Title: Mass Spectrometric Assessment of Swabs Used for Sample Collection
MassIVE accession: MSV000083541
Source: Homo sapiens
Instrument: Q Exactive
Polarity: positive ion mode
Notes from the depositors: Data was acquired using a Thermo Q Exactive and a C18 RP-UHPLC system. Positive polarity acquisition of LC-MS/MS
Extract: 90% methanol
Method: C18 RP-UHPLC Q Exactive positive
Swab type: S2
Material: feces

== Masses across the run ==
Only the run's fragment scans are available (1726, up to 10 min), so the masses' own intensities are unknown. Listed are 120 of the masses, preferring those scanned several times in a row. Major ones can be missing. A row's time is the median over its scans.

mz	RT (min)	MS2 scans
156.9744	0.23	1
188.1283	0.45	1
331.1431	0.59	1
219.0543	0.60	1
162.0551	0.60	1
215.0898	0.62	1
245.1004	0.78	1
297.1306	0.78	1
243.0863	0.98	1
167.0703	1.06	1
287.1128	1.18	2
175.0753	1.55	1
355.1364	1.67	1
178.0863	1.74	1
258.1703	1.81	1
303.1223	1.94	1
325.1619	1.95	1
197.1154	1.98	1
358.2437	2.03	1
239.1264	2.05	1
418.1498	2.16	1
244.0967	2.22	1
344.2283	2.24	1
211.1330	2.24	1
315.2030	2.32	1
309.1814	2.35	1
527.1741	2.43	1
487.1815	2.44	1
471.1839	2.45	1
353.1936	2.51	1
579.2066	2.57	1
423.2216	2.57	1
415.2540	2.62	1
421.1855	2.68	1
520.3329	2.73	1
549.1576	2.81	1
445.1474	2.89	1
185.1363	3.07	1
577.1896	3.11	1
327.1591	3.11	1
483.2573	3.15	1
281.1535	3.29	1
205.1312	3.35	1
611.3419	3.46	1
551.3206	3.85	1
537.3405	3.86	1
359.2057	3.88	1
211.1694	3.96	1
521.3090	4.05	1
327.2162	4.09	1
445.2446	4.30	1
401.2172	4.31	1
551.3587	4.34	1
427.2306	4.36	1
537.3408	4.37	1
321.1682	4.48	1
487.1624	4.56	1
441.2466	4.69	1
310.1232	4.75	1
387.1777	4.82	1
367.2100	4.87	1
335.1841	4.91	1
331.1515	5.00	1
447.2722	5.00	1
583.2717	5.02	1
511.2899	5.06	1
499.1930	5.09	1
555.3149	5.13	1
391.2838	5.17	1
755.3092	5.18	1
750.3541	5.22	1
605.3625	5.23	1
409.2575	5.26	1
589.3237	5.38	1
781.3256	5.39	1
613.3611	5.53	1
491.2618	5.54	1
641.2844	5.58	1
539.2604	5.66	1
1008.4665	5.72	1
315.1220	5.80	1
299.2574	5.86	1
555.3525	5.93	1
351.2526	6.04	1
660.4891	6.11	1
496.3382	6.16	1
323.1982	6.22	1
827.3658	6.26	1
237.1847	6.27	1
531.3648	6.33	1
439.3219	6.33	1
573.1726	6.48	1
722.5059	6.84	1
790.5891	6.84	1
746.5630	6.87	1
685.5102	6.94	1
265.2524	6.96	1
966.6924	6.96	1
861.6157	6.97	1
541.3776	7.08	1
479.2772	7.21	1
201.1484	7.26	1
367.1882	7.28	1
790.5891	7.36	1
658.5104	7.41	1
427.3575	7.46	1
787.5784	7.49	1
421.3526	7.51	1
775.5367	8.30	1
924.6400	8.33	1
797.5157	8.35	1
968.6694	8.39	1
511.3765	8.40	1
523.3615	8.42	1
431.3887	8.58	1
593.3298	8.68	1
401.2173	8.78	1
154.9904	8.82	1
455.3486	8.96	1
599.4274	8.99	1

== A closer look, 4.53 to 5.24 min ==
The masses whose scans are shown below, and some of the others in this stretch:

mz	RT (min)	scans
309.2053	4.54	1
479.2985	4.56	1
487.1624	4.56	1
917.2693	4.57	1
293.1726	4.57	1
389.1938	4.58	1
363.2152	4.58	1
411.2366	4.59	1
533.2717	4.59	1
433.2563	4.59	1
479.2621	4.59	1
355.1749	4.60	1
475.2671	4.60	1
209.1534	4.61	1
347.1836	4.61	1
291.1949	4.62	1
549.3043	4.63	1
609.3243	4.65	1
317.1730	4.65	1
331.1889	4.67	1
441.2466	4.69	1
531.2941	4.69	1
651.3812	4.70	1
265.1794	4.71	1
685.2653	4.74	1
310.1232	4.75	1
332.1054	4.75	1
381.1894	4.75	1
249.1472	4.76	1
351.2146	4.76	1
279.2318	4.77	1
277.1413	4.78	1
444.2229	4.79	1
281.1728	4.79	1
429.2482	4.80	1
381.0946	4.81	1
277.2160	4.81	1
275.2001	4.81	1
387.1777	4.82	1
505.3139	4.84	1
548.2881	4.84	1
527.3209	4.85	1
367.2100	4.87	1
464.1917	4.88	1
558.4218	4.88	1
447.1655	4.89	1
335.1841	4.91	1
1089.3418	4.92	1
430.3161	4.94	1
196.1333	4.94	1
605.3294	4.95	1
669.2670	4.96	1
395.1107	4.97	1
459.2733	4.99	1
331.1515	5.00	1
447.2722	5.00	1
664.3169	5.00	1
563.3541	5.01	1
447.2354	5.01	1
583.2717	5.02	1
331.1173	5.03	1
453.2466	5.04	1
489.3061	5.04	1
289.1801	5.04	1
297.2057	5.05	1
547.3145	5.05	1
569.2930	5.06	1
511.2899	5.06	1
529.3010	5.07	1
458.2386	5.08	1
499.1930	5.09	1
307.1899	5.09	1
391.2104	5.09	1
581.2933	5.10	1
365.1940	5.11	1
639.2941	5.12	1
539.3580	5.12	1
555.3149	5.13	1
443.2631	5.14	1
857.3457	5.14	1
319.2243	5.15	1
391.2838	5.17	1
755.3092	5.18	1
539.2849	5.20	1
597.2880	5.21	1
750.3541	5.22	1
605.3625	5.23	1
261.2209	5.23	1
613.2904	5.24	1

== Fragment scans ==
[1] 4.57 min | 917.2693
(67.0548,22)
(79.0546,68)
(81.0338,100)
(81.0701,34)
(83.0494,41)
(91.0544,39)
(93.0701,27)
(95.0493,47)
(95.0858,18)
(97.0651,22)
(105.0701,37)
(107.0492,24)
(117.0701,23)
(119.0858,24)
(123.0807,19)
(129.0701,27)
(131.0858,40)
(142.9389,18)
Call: Fragments with one fitting formula: 131.0858 C10H11+, 129.0701 C10H9+, 123.0807 C8H11O+, 119.0858 C9H11+, 117.0701 C9H9+, 107.0492 C7H7O+, 105.0701 C8H9+, 97.0651 C6H9O+, 95.0858 C7H11+, 95.0493 C6H7O+, 93.0701 C7H9+, 91.0544 C7H7+, 83.0494 C5H7O+, 81.0701 C6H9+, 81.0338 C5H5O+, 79.0546 C6H7+, 67.0548 C5H7+.

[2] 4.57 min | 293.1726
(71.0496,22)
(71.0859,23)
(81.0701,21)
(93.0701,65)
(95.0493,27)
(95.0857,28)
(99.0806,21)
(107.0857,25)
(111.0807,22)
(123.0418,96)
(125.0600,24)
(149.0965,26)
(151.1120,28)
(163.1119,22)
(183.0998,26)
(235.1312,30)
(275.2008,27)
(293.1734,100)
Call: Tentative composition C15H26NaO4+. A better scan would help confirm this.
Fragment ions: 71.0496 C4H7O+; 71.0859 C5H11+; 81.0701 C6H9+; 93.0701 C7H9+; 95.0493 C6H7O+; 95.0857 C7H11+; 99.0806 C6H11O+; 107.0857 C8H11+; 111.0807 C7H11O+; 123.0418 C5H8NaO2+; 125.0600 C7H9O2+; 149.0965 C10H13O+; 151.1120 C10H15O+; 163.1119 C11H15O+; 183.0998 C8H16NaO3+; 235.1312 C12H20NaO3+ (loss of C3H6O); 293.1734 precursor

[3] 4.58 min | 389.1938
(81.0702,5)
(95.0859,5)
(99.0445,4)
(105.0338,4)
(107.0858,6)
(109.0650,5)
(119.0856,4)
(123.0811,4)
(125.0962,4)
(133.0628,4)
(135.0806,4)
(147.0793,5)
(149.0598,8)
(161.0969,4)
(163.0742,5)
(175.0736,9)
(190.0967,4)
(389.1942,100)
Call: Tentative composition C20H30NaO6+.
Fragment ions: 81.0702 C6H9+; 95.0859 C7H11+; 99.0445 C5H7O2+; 105.0338 C7H5O+; 107.0858 C8H11+; 109.0650 C7H9O+; 119.0856 C9H11+; 123.0811 C8H11O+; 125.0962 C8H13O+; 133.0628 C7H10NaO+; 135.0806 C9H11O+; 149.0598 C9H9O2+; 161.0969 C11H13O+; 175.0736 C9H12NaO2+; 389.1942 precursor

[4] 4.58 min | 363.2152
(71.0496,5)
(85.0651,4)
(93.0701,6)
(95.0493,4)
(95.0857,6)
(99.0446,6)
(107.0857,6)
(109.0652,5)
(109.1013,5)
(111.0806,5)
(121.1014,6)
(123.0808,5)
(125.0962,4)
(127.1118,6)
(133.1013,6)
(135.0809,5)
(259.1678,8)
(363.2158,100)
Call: Tentative composition C21H31O5+.
Fragment ions: 71.0496 C4H7O+; 85.0651 C5H9O+; 93.0701 C7H9+; 95.0493 C6H7O+; 95.0857 C7H11+; 99.0446 C5H7O2+; 107.0857 C8H11+; 109.0652 C7H9O+; 109.1013 C8H13+; 111.0806 C7H11O+; 121.1014 C9H13+; 123.0808 C8H11O+; 125.0962 C8H13O+; 127.1118 C8H15O+; 133.1013 C10H13+; 135.0809 C9H11O+; 363.2158 precursor

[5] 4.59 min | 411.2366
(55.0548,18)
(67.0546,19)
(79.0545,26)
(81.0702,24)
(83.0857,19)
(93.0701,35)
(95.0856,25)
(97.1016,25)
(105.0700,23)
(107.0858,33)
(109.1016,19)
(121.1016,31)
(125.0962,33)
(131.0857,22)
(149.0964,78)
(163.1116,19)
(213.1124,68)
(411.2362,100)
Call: Tentative composition C22H35O7+. This ion alone may not settle the call.
Fragment ions: 55.0548 C4H7+; 67.0546 C5H7+; 79.0545 C6H7+; 81.0702 C6H9+; 83.0857 C6H11+; 93.0701 C7H9+; 95.0856 C7H11+; 97.1016 C7H13+; 105.0700 C8H9+; 107.0858 C8H11+; 109.1016 C8H13+; 121.1016 C9H13+; 125.0962 C8H13O+; 131.0857 C10H11+; 149.0964 C10H13O+; 163.1116 C11H15O+; 213.1124 C11H17O4+; 411.2362 precursor

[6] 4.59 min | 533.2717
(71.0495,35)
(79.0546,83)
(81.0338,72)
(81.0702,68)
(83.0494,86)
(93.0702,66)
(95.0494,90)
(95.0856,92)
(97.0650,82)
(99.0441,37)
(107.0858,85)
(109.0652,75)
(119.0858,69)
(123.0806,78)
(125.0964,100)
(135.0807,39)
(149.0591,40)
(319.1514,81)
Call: Candidate ion formulas, none certain: C24H41N2O11+ 0.25; C27H42NaO9+ 0.14; C33H41O4S+ 0.09. Fragments with one fitting formula: 135.0807 C9H11O+, 125.0964 C8H13O+, 123.0806 C8H11O+, 119.0858 C9H11+, 109.0652 C7H9O+, 107.0858 C8H11+, 99.0441 C5H7O2+, 97.0650 C6H9O+, 95.0856 C7H11+, 95.0494 C6H7O+, 93.0702 C7H9+, 83.0494 C5H7O+, 81.0702 C6H9+, 81.0338 C5H5O+, 79.0546 C6H7+, 71.0495 C4H7O+.

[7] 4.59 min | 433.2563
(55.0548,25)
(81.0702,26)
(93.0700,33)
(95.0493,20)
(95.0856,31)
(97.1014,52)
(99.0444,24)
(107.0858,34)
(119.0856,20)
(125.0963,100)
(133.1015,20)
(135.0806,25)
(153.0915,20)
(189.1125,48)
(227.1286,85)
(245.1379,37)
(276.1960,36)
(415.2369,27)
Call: Fragments with one fitting formula: 135.0806 C9H11O+, 133.1015 C10H13+, 125.0963 C8H13O+, 119.0856 C9H11+, 107.0858 C8H11+, 99.0444 C5H7O2+, 97.1014 C7H13+, 95.0856 C7H11+, 95.0493 C6H7O+, 93.0700 C7H9+, 81.0702 C6H9+, 55.0548 C4H7+.

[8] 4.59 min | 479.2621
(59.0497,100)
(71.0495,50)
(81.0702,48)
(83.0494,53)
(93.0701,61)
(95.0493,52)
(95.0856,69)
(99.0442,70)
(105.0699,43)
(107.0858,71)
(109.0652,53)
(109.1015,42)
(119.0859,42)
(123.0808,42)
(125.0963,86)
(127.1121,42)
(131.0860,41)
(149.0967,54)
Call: Fragments with one fitting formula: 149.0967 C10H13O+, 131.0860 C10H11+, 127.1121 C8H15O+, 125.0963 C8H13O+, 123.0808 C8H11O+, 119.0859 C9H11+, 109.1015 C8H13+, 109.0652 C7H9O+, 107.0858 C8H11+, 105.0699 C8H9+, 99.0442 C5H7O2+, 95.0856 C7H11+, 95.0493 C6H7O+, 93.0701 C7H9+, 83.0494 C5H7O+, 81.0702 C6H9+, 71.0495 C4H7O+, 59.0497 C3H7O+.

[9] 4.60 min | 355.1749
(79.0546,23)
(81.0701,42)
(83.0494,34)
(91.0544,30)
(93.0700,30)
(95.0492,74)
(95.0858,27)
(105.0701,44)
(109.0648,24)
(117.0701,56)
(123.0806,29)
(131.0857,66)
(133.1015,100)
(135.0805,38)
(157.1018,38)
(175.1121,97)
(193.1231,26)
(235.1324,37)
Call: Ion C18H27O7+, likely [M+H]+ of C18H26O7; structure open.
Fragment ions: 79.0546 C6H7+; 81.0701 C6H9+; 83.0494 C5H7O+; 91.0544 C7H7+; 93.0700 C7H9+; 95.0492 C6H7O+; 95.0858 C7H11+; 105.0701 C8H9+; 109.0648 C7H9O+; 117.0701 C9H9+; 123.0806 C8H11O+; 131.0857 C10H11+; 133.1015 C10H13+; 135.0805 C9H11O+; 157.1018 C12H13+; 175.1121 C12H15O+; 193.1231 C12H17O2+; 235.1324 C14H19O3+

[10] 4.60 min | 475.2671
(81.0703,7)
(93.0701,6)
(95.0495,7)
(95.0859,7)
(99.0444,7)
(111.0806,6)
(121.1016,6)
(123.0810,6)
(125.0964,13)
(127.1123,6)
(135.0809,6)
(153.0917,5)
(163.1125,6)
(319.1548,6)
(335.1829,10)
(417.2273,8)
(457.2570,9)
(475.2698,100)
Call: Candidate ion formulas, none certain: C25H40NaO7+ 0.18. Precursor loses H2O to 457.2570. Fragments with one fitting formula: 163.1125 C11H15O+, 153.0917 C9H13O2+, 135.0809 C9H11O+, 127.1123 C8H15O+, 125.0964 C8H13O+, 123.0810 C8H11O+, 121.1016 C9H13+, 111.0806 C7H11O+, 99.0444 C5H7O2+, 95.0859 C7H11+, 95.0495 C6H7O+, 93.0701 C7H9+, 81.0703 C6H9+.

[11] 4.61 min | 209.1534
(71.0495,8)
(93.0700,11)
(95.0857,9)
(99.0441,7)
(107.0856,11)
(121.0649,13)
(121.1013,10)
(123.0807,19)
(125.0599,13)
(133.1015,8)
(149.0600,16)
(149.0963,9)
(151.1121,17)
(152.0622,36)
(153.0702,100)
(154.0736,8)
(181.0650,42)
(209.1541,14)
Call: Ion C13H21O2+, likely [M+H]+ of C13H20O2; structure open.

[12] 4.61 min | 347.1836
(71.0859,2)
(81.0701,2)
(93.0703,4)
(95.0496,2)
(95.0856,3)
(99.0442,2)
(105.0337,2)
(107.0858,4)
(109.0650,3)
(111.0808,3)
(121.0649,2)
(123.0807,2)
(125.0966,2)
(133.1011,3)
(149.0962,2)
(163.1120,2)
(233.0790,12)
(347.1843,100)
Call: Tentative composition C18H28NaO5+. This ion alone may not settle the call.
Fragment ions: 71.0859 C5H11+; 81.0701 C6H9+; 93.0703 C7H9+; 95.0496 C6H7O+; 95.0856 C7H11+; 99.0442 C5H7O2+; 105.0337 C7H5O+; 107.0858 C8H11+; 109.0650 C7H9O+; 111.0808 C7H11O+; 121.0649 C8H9O+; 123.0807 C8H11O+; 125.0966 C8H13O+; 133.1011 C10H13+; 149.0962 C10H13O+; 163.1120 C11H15O+; 233.0790 C11H14NaO4+; 347.1843 precursor

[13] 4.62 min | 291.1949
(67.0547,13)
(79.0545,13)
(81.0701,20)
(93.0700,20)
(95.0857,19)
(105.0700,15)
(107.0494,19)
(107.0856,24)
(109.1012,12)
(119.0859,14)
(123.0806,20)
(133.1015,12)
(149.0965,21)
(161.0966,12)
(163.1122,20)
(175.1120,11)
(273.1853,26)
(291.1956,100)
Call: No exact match. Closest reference: FA 18:4;O ([M+H-H2O]+ 275.2006), shifted by +15.9949 (+O). Ion formula C18H27O3+. The formula is firmer than the structure.
Fragment ions: 67.0547 C5H7+; 79.0545 C6H7+; 81.0701 C6H9+; 93.0700 C7H9+; 95.0857 C7H11+; 105.0700 C8H9+; 107.0494 C7H7O+; 107.0856 C8H11+; 109.1012 C8H13+; 119.0859 C9H11+; 123.0806 C8H11O+; 133.1015 C10H13+; 149.0965 C10H13O+; 161.0966 C11H13O+; 163.1122 C11H15O+; 175.1120 C12H15O+; 273.1853 C18H25O2+ (loss of H2O); 291.1956 precursor

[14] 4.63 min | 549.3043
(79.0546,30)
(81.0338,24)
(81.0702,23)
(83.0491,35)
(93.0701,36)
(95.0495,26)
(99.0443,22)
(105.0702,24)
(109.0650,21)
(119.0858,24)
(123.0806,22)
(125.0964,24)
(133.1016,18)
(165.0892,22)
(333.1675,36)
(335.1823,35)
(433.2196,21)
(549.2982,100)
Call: Candidate ion formulas, none certain: C28H46NaO9+ 0.18. Fragments with one fitting formula: 133.1016 C10H13+, 125.0964 C8H13O+, 123.0806 C8H11O+, 119.0858 C9H11+, 109.0650 C7H9O+, 105.0702 C8H9+, 99.0443 C5H7O2+, 95.0495 C6H7O+, 93.0701 C7H9+, 83.0491 C5H7O+, 81.0702 C6H9+, 81.0338 C5H5O+, 79.0546 C6H7+.

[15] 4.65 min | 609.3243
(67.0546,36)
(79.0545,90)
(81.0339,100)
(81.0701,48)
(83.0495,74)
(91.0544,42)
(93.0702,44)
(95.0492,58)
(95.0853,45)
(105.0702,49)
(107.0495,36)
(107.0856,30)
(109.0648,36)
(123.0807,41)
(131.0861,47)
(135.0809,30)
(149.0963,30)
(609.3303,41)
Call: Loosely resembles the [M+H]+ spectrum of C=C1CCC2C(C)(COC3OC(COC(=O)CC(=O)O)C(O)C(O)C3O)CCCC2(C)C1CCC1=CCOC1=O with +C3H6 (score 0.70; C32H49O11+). Candidate ion formulas, none certain: C32H49O11+ 0.14. Fragments with one fitting formula: 149.0963 C10H13O+, 135.0809 C9H11O+, 131.0861 C10H11+, 123.0807 C8H11O+, 109.0648 C7H9O+, 107.0856 C8H11+, 107.0495 C7H7O+, 105.0702 C8H9+, 95.0853 C7H11+, 95.0492 C6H7O+, 93.0702 C7H9+, 91.0544 C7H7+, 83.0495 C5H7O+, 81.0701 C6H9+, 81.0339 C5H5O+, 79.0545 C6H7+, 67.0546 C5H7+.

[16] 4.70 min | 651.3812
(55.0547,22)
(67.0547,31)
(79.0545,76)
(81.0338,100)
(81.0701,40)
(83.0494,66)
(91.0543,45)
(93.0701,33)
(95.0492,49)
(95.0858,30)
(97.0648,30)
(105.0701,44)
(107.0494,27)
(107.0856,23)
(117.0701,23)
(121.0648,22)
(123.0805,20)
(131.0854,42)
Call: Candidate ion formulas, none certain: C39H56O6P+ 0.40. Fragments with one fitting formula: 131.0854 C10H11+, 123.0805 C8H11O+, 117.0701 C9H9+, 107.0856 C8H11+, 107.0494 C7H7O+, 105.0701 C8H9+, 97.0648 C6H9O+, 95.0858 C7H11+, 95.0492 C6H7O+, 93.0701 C7H9+, 91.0543 C7H7+, 83.0494 C5H7O+, 81.0701 C6H9+, 81.0338 C5H5O+, 79.0545 C6H7+, 67.0547 C5H7+, 55.0547 C4H7+.

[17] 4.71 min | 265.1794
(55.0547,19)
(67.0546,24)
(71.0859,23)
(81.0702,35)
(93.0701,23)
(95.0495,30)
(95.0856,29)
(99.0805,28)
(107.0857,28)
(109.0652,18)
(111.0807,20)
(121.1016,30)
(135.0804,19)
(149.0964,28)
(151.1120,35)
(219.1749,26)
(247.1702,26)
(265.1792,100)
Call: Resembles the [M+H]+ spectrum of FA 18:3;O (m/z 295.2268); the precursor differs by -C2H6. So [M+H]+ of C16H24O3. Treat the relationship as a lead only.
Fragment ions: 55.0547 C4H7+; 67.0546 C5H7+; 71.0859 C5H11+; 81.0702 C6H9+; 93.0701 C7H9+; 95.0495 C6H7O+; 95.0856 C7H11+; 99.0805 C6H11O+; 107.0857 C8H11+; 109.0652 C7H9O+; 111.0807 C7H11O+; 121.1016 C9H13+; 135.0804 C9H11O+; 149.0964 C10H13O+; 151.1120 C10H15O+; 219.1749 C15H23O+ (loss of CH2O2); 247.1702 C16H23O2+ (loss of H2O); 265.1792 precursor

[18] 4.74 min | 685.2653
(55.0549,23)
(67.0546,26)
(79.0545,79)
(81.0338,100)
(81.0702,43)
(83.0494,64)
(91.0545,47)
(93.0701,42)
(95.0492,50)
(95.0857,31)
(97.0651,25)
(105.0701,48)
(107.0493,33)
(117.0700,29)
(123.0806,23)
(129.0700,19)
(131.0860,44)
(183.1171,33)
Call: Candidate ion formulas, none certain: C27H45N2O18+ 0.49; C39H41O11+ 0.41. Fragments with one fitting formula: 131.0860 C10H11+, 129.0700 C10H9+, 123.0806 C8H11O+, 117.0700 C9H9+, 107.0493 C7H7O+, 105.0701 C8H9+, 97.0651 C6H9O+, 95.0857 C7H11+, 95.0492 C6H7O+, 93.0701 C7H9+, 91.0545 C7H7+, 83.0494 C5H7O+, 81.0702 C6H9+, 81.0338 C5H5O+, 79.0545 C6H7+, 67.0546 C5H7+, 55.0549 C4H7+.

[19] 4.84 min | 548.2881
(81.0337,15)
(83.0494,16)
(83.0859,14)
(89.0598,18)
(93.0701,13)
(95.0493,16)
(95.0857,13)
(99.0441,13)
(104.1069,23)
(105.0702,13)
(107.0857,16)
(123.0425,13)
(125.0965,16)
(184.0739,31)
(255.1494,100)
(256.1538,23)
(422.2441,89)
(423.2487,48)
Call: Fragments with one fitting formula: 125.0965 C8H13O+, 107.0857 C8H11+, 105.0702 C8H9+, 104.1069 C5H14NO+, 99.0441 C5H7O2+, 95.0857 C7H11+, 95.0493 C6H7O+, 93.0701 C7H9+, 89.0598 C4H9O2+, 83.0859 C6H11+, 83.0494 C5H7O+, 81.0337 C5H5O+.

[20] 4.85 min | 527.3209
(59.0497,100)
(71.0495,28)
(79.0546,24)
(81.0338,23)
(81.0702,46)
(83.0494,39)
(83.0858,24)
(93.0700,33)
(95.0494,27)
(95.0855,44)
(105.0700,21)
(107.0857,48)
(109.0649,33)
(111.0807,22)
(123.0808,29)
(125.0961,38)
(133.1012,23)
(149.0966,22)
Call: Ion C28H47O9+, likely [M+H]+ of C28H46O9; structure open.
Fragment ions: 59.0497 C3H7O+; 71.0495 C4H7O+; 79.0546 C6H7+; 81.0338 C5H5O+; 81.0702 C6H9+; 83.0494 C5H7O+; 83.0858 C6H11+; 93.0700 C7H9+; 95.0494 C6H7O+; 95.0855 C7H11+; 105.0700 C8H9+; 107.0857 C8H11+; 109.0649 C7H9O+; 111.0807 C7H11O+; 123.0808 C8H11O+; 125.0961 C8H13O+; 133.1012 C10H13+; 149.0966 C10H13O+

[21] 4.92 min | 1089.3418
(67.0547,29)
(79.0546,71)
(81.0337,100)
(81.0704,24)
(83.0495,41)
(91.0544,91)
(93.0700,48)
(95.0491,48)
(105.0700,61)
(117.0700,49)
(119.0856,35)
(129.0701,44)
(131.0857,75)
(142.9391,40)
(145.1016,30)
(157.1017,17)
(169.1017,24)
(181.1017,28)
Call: Fragments with one fitting formula: 169.1017 C13H13+, 157.1017 C12H13+, 145.1016 C11H13+, 131.0857 C10H11+, 129.0701 C10H9+, 119.0856 C9H11+, 117.0700 C9H9+, 105.0700 C8H9+, 95.0491 C6H7O+, 93.0700 C7H9+, 91.0544 C7H7+, 83.0495 C5H7O+, 81.0704 C6H9+, 81.0337 C5H5O+, 79.0546 C6H7+, 67.0547 C5H7+.

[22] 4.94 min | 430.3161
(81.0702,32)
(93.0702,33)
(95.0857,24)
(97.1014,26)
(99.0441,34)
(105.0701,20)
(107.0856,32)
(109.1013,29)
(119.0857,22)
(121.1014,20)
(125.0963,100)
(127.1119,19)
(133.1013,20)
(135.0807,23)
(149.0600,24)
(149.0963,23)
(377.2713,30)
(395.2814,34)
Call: Ion C23H44NO6+, likely [M+NH4]+ of C23H40O6; structure open.
Fragment ions: 81.0702 C6H9+; 93.0702 C7H9+; 95.0857 C7H11+; 97.1014 C7H13+; 99.0441 C5H7O2+; 105.0701 C8H9+; 107.0856 C8H11+; 109.1013 C8H13+; 119.0857 C9H11+; 121.1014 C9H13+; 125.0963 C8H13O+; 127.1119 C8H15O+; 133.1013 C10H13+; 135.0807 C9H11O+; 149.0600 C9H9O2+; 149.0963 C10H13O+; 395.2814 C23H39O5+ (loss of H2O + NH3)

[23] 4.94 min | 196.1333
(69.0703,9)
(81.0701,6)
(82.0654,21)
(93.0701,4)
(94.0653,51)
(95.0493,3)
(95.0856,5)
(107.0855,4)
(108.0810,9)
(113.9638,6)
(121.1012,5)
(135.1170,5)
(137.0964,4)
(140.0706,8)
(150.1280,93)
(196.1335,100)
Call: Ion formula C11H18NO2+; adduct and structure open.
Fragment ions: 69.0703 C5H9+; 81.0701 C6H9+; 82.0654 C5H8N+; 93.0701 C7H9+; 94.0653 C6H8N+; 95.0856 C7H11+; 107.0855 C8H11+ (loss of C3H7NO2); 108.0810 C7H10N+ (loss of C4H8O2); 121.1012 C9H13+ (loss of C2H5NO2); 135.1170 C10H15+ (loss of CH3NO2); 137.0964 C9H13O+ (loss of C2H5NO); 140.0706 C7H10NO2+ (loss of C4H8); 150.1280 C10H16N+ (loss of CH2O2); 196.1335 precursor

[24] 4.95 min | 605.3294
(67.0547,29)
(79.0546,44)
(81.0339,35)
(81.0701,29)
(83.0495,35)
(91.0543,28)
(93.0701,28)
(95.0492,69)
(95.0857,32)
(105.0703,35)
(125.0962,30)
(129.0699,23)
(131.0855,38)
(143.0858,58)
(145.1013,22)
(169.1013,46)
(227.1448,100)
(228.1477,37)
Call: Fragments with one fitting formula: 169.1013 C13H13+, 145.1013 C11H13+, 143.0858 C11H11+, 131.0855 C10H11+, 129.0699 C10H9+, 125.0962 C8H13O+, 105.0703 C8H9+, 95.0857 C7H11+, 95.0492 C6H7O+, 93.0701 C7H9+, 91.0543 C7H7+, 83.0495 C5H7O+, 81.0701 C6H9+, 81.0339 C5H5O+, 79.0546 C6H7+, 67.0547 C5H7+.

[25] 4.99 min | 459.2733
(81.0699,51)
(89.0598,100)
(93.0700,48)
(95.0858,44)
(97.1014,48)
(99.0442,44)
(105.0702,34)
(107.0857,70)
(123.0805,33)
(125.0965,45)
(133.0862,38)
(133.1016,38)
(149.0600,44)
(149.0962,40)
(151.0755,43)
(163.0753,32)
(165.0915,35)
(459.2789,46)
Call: Tentative composition C25H40NaO6+. This ion alone may not settle the call.
Fragment ions: 81.0699 C6H9+; 93.0700 C7H9+; 95.0858 C7H11+; 97.1014 C7H13+; 99.0442 C5H7O2+; 105.0702 C8H9+; 107.0857 C8H11+; 123.0805 C8H11O+; 125.0965 C8H13O+; 133.1016 C10H13+; 149.0600 C9H9O2+; 149.0962 C10H13O+; 151.0755 C9H11O2+; 163.0753 C10H11O2+; 165.0915 C10H13O2+

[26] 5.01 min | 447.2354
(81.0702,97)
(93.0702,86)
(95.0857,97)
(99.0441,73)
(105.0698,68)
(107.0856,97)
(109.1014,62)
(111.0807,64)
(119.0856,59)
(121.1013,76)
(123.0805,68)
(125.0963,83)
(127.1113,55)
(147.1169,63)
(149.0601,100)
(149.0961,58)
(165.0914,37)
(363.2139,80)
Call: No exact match. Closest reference: a known compound, CC(=O)OC1C(O)C(C)(O)C(C=CC(=O)O)C2(C)CCCC(C)(C)C12 ([M+Na]+ 377.1935), shifted by +70.0419 (+C4H6O). Ion C23H36NaO7+, neutral C23H36O7. The link is tentative.
Fragment ions: 81.0702 C6H9+; 93.0702 C7H9+; 95.0857 C7H11+; 99.0441 C5H7O2+; 105.0698 C8H9+; 107.0856 C8H11+; 109.1014 C8H13+; 119.0856 C9H11+; 121.1013 C9H13+; 123.0805 C8H11O+; 125.0963 C8H13O+; 127.1113 C8H15O+; 147.1169 C11H15+; 149.0601 C9H9O2+; 149.0961 C10H13O+; 165.0914 C10H13O2+

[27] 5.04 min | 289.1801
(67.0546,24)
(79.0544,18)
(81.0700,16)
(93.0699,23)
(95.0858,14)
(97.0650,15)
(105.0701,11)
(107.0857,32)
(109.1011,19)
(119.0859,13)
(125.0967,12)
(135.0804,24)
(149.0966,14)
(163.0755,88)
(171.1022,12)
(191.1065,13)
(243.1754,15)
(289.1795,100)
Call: Ion formula C18H25O3+; adduct and structure open.
Fragment ions: 67.0546 C5H7+; 79.0544 C6H7+; 81.0700 C6H9+; 93.0699 C7H9+; 95.0858 C7H11+; 97.0650 C6H9O+; 105.0701 C8H9+; 107.0857 C8H11+; 109.1011 C8H13+; 119.0859 C9H11+; 125.0967 C8H13O+; 135.0804 C9H11O+; 149.0966 C10H13O+; 163.0755 C10H11O2+; 171.1022 C9H15O3+; 191.1065 C12H15O2+ (loss of C6H10O); 243.1754 C17H23O+ (loss of CH2O2); 289.1795 precursor

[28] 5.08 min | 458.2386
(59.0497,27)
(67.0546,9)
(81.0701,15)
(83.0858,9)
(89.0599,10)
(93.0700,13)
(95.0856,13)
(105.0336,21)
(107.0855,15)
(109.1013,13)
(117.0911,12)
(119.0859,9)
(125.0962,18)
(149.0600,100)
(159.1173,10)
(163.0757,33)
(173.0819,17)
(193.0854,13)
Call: Ion C22H36NO9+, likely [M+NH4]+ of C22H32O9; structure open. Likely class: Benzene and substituted derivatives.
Fragment ions: 59.0497 C3H7O+; 67.0546 C5H7+; 81.0701 C6H9+; 83.0858 C6H11+; 89.0599 C4H9O2+; 93.0700 C7H9+; 95.0856 C7H11+; 105.0336 C7H5O+; 107.0855 C8H11+; 109.1013 C8H13+; 117.0911 C6H13O2+; 119.0859 C9H11+; 125.0962 C8H13O+; 149.0600 C9H9O2+; 159.1173 C12H15+; 163.0757 C10H11O2+; 173.0819 C8H13O4+; 193.0854 C11H13O3+

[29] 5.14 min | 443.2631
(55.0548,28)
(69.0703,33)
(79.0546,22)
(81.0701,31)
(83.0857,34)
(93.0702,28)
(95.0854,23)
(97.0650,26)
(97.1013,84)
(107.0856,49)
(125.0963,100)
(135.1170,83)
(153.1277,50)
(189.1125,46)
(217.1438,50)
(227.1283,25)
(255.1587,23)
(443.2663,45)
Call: Ion formula C23H39O8+; adduct and structure open.
Fragment ions: 55.0548 C4H7+; 69.0703 C5H9+; 79.0546 C6H7+; 81.0701 C6H9+; 83.0857 C6H11+; 93.0702 C7H9+; 95.0854 C7H11+; 97.0650 C6H9O+; 97.1013 C7H13+; 107.0856 C8H11+; 125.0963 C8H13O+; 135.1170 C10H15+; 153.1277 C10H17O+; 189.1125 C9H17O4+; 217.1438 C11H21O4+; 227.1283 C12H19O4+; 255.1587 C14H23O4+; 443.2663 precursor

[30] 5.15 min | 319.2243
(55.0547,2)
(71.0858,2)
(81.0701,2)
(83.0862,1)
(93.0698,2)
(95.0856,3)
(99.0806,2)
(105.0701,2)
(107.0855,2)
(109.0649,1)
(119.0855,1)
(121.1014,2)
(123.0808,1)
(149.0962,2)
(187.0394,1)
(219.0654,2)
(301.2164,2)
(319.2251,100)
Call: Ion formula C18H32NaO3+; adduct and structure open. This ion alone may not settle the call.
Fragment ions: 55.0547 C4H7+; 71.0858 C5H11+; 81.0701 C6H9+; 83.0862 C6H11+; 93.0698 C7H9+; 95.0856 C7H11+; 99.0806 C6H11O+; 105.0701 C8H9+; 107.0855 C8H11+; 109.0649 C7H9O+; 119.0855 C9H11+; 121.1014 C9H13+; 123.0808 C8H11O+; 149.0962 C10H13O+; 319.2251 precursor

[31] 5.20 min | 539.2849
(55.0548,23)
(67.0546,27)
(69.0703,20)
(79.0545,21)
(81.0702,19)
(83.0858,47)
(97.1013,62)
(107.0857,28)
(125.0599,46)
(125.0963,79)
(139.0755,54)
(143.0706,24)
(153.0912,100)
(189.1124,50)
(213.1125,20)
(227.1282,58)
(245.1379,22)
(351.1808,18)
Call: Ion formula C28H43O10+; adduct and structure open.
Fragment ions: 55.0548 C4H7+; 67.0546 C5H7+; 69.0703 C5H9+; 79.0545 C6H7+; 81.0702 C6H9+; 83.0858 C6H11+; 97.1013 C7H13+; 107.0857 C8H11+; 125.0599 C7H9O2+; 125.0963 C8H13O+; 139.0755 C8H11O2+; 143.0706 C7H11O3+; 153.0912 C9H13O2+; 189.1124 C9H17O4+; 213.1125 C11H17O4+; 227.1282 C12H19O4+; 245.1379 C12H21O5+; 351.1808 C19H27O6+

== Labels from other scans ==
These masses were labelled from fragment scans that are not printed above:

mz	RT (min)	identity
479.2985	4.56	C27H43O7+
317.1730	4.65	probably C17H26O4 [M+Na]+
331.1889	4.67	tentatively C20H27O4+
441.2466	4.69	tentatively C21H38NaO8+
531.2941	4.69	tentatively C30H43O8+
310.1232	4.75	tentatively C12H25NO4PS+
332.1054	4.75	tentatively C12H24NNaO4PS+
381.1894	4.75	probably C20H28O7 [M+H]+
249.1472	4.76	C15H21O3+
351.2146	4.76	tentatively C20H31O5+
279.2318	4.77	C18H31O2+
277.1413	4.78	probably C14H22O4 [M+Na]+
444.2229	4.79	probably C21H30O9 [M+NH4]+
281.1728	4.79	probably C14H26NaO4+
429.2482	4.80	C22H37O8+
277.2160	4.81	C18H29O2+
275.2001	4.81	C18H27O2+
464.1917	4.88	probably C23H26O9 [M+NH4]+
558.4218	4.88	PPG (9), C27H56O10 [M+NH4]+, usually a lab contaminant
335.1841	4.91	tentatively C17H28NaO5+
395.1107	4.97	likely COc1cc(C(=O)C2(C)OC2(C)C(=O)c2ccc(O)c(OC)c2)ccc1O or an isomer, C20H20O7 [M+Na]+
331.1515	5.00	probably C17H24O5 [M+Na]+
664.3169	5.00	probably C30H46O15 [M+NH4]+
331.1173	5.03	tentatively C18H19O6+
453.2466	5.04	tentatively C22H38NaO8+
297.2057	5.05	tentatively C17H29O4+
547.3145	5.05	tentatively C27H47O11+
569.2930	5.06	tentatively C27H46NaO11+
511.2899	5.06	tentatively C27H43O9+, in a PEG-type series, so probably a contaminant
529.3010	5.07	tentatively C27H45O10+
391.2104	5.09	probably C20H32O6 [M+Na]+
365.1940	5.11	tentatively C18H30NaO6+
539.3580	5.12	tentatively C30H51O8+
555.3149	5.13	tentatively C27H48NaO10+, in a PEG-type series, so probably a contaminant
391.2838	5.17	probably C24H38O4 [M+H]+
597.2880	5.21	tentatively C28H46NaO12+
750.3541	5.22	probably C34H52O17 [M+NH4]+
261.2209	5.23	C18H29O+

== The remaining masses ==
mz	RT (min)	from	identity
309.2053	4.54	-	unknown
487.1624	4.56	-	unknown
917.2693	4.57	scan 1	unknown
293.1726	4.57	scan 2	tentatively C15H26NaO4+
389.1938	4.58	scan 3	tentatively C20H30NaO6+
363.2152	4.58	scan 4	tentatively C21H31O5+
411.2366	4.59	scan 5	tentatively C22H35O7+
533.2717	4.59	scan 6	unknown
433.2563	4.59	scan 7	unknown
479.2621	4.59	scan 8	unknown
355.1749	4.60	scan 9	probably C18H26O7 [M+H]+
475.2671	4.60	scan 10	unknown
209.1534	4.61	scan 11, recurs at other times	probably C13H20O2 [M+H]+ (perhaps background, or a peak's tail)
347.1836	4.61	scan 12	tentatively C18H28NaO5+
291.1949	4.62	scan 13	C18H27O3+
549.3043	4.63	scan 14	unknown
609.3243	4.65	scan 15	unknown
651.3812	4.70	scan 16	unknown
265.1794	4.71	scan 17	probably C16H24O3 [M+H]+
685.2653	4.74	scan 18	unknown
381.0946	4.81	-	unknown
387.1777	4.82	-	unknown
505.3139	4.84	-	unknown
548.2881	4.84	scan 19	unknown
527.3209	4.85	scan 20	probably C28H46O9 [M+H]+
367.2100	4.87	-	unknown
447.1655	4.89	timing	probably [M+H]+ of the molecule that gives 464.1917 (C23H26O9)
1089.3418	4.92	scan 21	unknown
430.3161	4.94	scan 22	probably C23H40O6 [M+NH4]+
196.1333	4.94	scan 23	C11H18NO2+
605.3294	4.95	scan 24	unknown
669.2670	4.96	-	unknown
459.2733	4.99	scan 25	tentatively C25H40NaO6+
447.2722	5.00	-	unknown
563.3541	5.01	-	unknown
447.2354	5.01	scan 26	probably C23H36O7 [M+Na]+
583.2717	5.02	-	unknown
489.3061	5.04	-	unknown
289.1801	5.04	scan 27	C18H25O3+
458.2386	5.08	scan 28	probably C22H32O9 [M+NH4]+
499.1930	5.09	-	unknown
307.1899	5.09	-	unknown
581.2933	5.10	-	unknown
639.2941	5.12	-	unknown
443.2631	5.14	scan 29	C23H39O8+
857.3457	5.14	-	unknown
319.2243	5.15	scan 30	probably C18H32NaO3+
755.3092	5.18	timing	probably [M+Na]+ of the molecule that gives 750.3541 (C34H52O17)
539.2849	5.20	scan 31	C28H43O10+
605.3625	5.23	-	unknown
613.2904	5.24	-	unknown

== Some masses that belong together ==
- At 4.88 min, 2 masses probably come from one molecule, C23H26O9: 464.1917 [M+NH4]+ and 447.1655 [M+H]+.
- At 5.22 min, 2 masses probably come from one molecule, C34H52O17: 750.3541 [M+NH4]+ and 755.3092 [M+Na]+.